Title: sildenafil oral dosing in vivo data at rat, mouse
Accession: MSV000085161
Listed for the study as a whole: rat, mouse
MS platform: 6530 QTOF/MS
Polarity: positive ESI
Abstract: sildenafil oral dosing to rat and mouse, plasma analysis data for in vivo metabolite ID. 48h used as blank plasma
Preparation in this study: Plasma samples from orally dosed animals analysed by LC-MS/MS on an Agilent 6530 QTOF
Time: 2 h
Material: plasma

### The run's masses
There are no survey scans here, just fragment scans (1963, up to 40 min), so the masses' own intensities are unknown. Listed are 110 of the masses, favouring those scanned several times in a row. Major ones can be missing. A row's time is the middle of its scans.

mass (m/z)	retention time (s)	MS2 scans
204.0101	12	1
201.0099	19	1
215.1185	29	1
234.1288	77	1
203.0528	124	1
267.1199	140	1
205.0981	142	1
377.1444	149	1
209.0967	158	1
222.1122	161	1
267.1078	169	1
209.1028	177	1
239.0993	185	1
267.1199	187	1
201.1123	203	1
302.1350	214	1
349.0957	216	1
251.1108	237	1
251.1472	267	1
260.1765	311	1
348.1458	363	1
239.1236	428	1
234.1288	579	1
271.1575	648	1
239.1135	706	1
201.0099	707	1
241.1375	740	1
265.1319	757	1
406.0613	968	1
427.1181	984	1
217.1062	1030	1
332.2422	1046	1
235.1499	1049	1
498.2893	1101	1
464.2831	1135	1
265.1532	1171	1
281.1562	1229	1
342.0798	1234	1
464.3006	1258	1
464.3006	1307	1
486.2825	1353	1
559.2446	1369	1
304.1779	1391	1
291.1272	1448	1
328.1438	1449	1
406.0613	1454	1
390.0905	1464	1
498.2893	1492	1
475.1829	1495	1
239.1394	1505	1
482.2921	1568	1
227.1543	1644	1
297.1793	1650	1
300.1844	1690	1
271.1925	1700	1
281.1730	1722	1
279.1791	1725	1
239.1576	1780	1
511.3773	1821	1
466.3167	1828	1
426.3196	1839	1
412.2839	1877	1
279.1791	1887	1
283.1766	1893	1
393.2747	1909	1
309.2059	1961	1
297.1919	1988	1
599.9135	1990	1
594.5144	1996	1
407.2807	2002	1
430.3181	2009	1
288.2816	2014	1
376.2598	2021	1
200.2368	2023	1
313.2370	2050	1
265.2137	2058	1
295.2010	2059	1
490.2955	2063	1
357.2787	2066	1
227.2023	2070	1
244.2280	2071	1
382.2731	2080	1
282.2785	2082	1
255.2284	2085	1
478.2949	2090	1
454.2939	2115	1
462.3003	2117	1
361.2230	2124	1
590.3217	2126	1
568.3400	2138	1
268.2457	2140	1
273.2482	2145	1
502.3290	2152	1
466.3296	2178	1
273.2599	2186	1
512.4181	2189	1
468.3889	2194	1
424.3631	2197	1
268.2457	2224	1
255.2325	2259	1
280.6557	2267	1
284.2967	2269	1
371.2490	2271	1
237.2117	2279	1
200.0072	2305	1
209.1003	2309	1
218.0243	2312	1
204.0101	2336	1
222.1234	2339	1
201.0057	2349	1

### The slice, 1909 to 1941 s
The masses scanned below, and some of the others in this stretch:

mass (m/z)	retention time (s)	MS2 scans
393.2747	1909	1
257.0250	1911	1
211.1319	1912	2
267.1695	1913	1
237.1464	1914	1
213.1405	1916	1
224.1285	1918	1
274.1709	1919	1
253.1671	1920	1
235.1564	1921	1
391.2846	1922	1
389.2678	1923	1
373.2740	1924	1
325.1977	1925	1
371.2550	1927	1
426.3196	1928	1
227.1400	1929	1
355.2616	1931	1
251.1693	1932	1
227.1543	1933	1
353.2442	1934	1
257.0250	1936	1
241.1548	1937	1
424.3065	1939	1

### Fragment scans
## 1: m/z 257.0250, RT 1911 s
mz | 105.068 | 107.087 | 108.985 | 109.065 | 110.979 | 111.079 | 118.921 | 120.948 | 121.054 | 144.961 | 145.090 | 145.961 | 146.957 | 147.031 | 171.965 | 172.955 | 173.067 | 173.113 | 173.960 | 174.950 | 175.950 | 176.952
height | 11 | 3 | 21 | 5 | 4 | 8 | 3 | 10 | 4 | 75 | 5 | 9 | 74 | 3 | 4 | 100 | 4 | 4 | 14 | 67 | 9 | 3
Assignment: Reads as inorganic or metal-containing ion.

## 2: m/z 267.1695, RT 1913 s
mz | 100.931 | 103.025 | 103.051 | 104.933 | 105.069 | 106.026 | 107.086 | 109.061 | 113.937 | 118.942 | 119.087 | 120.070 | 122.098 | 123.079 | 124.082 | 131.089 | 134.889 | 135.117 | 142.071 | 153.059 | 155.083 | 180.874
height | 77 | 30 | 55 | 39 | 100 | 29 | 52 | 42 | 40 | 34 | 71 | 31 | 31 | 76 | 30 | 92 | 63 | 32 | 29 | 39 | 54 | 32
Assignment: By mass alone: 135.117 C10H15+, 107.086 C8H11+, 105.069 C8H9+.

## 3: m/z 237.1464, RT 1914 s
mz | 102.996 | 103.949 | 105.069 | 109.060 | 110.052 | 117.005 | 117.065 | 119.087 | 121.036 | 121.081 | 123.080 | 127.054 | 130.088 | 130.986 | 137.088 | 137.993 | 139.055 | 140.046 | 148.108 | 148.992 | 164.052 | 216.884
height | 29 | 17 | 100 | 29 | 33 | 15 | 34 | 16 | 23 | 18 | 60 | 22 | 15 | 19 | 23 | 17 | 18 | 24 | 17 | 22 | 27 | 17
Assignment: Ion formula probably C12H22NaO3+. Much of the strong signal is not assigned to this ion.

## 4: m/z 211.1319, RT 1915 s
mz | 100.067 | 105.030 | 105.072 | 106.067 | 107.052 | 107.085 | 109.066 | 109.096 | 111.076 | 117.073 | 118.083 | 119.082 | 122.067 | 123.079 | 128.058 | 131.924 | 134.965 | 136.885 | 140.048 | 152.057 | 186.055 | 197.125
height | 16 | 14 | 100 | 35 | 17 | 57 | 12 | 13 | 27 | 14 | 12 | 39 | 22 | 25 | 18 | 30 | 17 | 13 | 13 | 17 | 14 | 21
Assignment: Precursor loses C3H9N to 152.057. By mass alone: 107.085 C8H11+.

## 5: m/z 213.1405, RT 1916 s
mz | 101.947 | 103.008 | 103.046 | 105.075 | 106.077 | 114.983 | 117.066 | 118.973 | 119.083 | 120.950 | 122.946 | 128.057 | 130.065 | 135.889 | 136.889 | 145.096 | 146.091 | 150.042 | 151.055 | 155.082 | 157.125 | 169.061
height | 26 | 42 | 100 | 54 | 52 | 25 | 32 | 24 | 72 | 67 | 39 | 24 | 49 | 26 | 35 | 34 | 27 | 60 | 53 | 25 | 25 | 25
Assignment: Unassigned.

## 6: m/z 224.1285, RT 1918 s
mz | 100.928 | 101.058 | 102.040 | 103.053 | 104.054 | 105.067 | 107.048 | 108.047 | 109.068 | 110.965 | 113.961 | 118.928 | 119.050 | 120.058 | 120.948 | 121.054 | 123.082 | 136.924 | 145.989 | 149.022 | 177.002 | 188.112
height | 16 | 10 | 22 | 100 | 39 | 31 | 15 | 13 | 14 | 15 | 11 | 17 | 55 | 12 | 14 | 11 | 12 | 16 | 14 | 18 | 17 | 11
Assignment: The ion is C12H18NO3+. A better scan would help confirm this. Much of the strong signal is not assigned to this ion.

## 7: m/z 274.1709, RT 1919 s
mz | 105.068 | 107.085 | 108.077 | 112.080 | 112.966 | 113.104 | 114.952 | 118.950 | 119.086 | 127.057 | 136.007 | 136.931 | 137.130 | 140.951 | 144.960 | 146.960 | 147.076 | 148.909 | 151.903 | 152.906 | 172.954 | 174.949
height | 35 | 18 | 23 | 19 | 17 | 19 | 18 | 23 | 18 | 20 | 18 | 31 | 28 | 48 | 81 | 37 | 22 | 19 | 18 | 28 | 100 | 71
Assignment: No annotation.

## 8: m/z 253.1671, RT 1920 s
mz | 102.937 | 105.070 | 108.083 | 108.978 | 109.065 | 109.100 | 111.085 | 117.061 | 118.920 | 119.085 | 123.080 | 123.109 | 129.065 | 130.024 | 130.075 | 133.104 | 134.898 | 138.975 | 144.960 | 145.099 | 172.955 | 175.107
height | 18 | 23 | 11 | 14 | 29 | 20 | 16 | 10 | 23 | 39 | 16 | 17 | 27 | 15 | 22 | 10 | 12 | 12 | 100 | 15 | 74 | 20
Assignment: By mass alone: 119.085 C9H11+, 105.070 C8H9+.

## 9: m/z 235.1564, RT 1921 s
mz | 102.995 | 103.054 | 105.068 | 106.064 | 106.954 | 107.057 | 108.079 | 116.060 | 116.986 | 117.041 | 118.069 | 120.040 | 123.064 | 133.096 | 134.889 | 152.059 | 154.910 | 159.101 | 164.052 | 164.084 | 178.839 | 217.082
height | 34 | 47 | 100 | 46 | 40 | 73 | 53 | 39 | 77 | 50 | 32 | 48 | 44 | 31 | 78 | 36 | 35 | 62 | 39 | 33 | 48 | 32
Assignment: Unassigned.

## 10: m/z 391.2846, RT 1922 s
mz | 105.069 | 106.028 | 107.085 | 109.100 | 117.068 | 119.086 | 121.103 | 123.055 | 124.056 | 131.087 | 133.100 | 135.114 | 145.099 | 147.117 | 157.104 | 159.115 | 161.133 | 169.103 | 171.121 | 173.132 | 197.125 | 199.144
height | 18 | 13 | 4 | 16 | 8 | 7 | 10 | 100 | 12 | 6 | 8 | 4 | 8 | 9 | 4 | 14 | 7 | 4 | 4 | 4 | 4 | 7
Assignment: The ion is C24H39O4+. A better scan would help confirm this. Much of the strong signal is not assigned to this ion.

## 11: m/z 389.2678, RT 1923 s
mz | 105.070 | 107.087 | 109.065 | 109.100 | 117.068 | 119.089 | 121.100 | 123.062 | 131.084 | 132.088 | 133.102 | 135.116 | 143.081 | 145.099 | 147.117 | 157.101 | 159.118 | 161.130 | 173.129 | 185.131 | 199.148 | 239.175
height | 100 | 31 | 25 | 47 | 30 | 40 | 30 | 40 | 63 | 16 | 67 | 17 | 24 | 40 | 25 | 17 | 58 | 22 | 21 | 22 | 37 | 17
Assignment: Ion formula probably C24H37O4+. This ion alone may not settle the call.

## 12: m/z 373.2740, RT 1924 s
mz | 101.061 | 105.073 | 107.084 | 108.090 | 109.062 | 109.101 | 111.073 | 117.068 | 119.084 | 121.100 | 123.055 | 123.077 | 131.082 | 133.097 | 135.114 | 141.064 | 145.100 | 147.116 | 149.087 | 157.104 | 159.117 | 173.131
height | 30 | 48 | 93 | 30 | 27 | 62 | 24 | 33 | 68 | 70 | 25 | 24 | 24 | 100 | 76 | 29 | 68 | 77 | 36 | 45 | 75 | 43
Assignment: The ion is C24H37O3+. Much of the strong signal is not assigned to this ion.

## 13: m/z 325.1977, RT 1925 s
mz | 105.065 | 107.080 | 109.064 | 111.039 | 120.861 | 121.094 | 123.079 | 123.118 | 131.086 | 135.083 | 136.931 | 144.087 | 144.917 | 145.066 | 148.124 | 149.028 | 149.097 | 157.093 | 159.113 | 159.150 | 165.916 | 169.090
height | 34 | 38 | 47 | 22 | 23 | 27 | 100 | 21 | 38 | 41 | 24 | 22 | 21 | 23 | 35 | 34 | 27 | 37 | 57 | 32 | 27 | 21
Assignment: By mass alone: 159.150 C8H19N2O+, 131.086 C10H11+, 105.065 C3H9N2O2+.

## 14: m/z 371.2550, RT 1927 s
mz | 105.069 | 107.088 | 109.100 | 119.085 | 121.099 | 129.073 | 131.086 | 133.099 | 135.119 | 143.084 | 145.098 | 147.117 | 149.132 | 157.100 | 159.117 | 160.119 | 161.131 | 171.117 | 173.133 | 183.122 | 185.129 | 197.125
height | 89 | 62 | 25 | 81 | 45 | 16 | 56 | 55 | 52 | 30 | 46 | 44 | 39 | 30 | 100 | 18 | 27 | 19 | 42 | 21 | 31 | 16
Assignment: By mass alone: 173.133 C13H17+, 171.117 C13H15+, 159.117 C12H15+, 149.132 C11H17+, 147.117 C11H15+, 131.086 C10H11+, 119.085 C9H11+, 105.069 C8H9+. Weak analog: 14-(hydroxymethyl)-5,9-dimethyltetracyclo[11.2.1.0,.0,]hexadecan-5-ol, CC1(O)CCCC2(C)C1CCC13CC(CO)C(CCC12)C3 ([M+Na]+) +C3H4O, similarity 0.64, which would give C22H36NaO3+.

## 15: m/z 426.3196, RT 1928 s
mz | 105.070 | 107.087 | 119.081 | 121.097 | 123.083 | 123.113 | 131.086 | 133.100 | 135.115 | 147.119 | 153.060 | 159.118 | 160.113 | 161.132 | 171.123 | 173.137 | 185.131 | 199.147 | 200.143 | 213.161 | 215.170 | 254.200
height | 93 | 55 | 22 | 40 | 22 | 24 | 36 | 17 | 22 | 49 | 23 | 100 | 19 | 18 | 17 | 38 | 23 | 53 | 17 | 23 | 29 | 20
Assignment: The ion is C24H44NO5+. A better scan would help confirm this.

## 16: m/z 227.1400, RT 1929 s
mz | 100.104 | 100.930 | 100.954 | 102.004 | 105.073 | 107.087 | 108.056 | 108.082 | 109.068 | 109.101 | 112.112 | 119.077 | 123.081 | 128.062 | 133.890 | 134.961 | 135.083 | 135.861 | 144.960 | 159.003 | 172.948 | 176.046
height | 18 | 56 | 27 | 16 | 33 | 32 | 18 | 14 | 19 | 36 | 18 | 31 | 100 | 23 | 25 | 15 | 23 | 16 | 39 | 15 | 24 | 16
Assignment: Ion formula probably C11H19N2O3+. Much of the strong signal is not assigned to this ion.

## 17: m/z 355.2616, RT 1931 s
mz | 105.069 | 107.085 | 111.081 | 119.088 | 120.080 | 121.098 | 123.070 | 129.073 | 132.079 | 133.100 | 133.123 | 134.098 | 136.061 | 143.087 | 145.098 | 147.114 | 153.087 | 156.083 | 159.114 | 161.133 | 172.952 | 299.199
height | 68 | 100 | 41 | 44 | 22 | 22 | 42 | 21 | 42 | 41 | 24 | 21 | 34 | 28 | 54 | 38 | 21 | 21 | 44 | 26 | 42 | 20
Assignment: Precursor loses C4H8 to 299.199. By mass alone: 161.133 C12H17+, 134.098 C9H12N+, 133.123 C7H17O2+, 107.085 C8H11+.

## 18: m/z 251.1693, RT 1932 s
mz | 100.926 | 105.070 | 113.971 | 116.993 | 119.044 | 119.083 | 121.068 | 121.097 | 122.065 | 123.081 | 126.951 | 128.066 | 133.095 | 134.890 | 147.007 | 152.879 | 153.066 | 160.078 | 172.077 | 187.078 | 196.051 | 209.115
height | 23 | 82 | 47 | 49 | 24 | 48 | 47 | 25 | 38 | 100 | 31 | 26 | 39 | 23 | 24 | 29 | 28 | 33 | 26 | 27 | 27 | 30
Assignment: By mass alone: 121.097 C4H13N2O2+.

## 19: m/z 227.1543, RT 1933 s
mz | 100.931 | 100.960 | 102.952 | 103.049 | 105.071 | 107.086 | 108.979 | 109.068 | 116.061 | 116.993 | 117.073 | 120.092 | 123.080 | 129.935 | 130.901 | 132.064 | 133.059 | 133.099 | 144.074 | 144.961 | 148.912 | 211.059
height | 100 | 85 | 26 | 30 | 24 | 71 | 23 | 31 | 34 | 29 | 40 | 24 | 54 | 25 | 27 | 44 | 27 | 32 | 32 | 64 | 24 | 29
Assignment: By mass alone: 107.086 C8H11+, 105.071 C8H9+.

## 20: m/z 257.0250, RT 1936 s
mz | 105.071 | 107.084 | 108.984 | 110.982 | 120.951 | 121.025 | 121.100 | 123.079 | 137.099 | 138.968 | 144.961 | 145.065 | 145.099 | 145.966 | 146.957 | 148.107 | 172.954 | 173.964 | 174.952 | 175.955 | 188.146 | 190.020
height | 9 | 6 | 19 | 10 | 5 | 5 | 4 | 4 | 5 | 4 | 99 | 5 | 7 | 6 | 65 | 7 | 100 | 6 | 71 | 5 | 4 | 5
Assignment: Reads as inorganic or metal-containing ion.

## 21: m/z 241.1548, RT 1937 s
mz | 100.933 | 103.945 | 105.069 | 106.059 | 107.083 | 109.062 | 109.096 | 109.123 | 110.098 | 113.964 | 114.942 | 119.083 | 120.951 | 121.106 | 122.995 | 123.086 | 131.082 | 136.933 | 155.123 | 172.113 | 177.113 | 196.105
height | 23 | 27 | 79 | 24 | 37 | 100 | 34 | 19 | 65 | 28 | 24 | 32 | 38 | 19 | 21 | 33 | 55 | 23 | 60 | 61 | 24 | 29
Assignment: The ion is C12H21N2O3+. A better scan would help confirm this. Much of the strong signal is not assigned to this ion.

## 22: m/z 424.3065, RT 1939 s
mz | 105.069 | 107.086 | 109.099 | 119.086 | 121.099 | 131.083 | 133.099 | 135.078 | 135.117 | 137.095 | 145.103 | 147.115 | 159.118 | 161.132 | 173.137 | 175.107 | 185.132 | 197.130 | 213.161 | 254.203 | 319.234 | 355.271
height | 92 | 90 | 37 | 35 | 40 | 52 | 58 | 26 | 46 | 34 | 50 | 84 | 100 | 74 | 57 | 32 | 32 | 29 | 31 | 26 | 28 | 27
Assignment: The ion is C24H42NO5+. Much of the strong signal is not assigned to this ion.

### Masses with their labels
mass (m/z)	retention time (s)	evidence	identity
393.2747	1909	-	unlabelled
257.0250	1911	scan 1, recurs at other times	probably an inorganic or metal-containing ion (perhaps background, or a peak's tail)
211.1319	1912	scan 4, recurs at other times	unlabelled (perhaps background, or a peak's tail)
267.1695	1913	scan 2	unlabelled
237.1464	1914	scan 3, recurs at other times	tentatively C12H22NaO3+ (the spectrum may be mixed) (perhaps background, or a peak's tail)
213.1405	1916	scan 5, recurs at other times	unlabelled (perhaps background, or a peak's tail)
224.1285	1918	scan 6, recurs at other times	probably C12H18NO3+ (the spectrum may be mixed) (perhaps background, or a peak's tail)
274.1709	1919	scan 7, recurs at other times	unlabelled (perhaps background, or a peak's tail)
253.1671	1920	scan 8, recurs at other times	unlabelled (perhaps background, or a peak's tail)
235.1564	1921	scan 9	unlabelled
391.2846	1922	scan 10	probably C24H39O4+ (the spectrum may be mixed)
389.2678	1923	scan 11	tentatively C24H37O4+
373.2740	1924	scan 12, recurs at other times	probably C24H37O3+ (the spectrum may be mixed) (perhaps background, or a peak's tail)
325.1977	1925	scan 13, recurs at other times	unlabelled (perhaps background, or a peak's tail)
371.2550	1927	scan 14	unlabelled
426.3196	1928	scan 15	probably C24H44NO5+
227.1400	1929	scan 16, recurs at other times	tentatively C11H19N2O3+ (the spectrum may be mixed) (perhaps background, or a peak's tail)
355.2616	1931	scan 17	unlabelled
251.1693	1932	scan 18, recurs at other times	unlabelled (perhaps background, or a peak's tail)
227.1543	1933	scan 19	unlabelled
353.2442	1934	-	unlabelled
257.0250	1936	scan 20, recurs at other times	probably an inorganic or metal-containing ion (perhaps background, or a peak's tail)
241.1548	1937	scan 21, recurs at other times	probably C12H21N2O3+ (the spectrum may be mixed) (perhaps background, or a peak's tail)
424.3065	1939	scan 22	probably C24H42NO5+ (the spectrum may be mixed)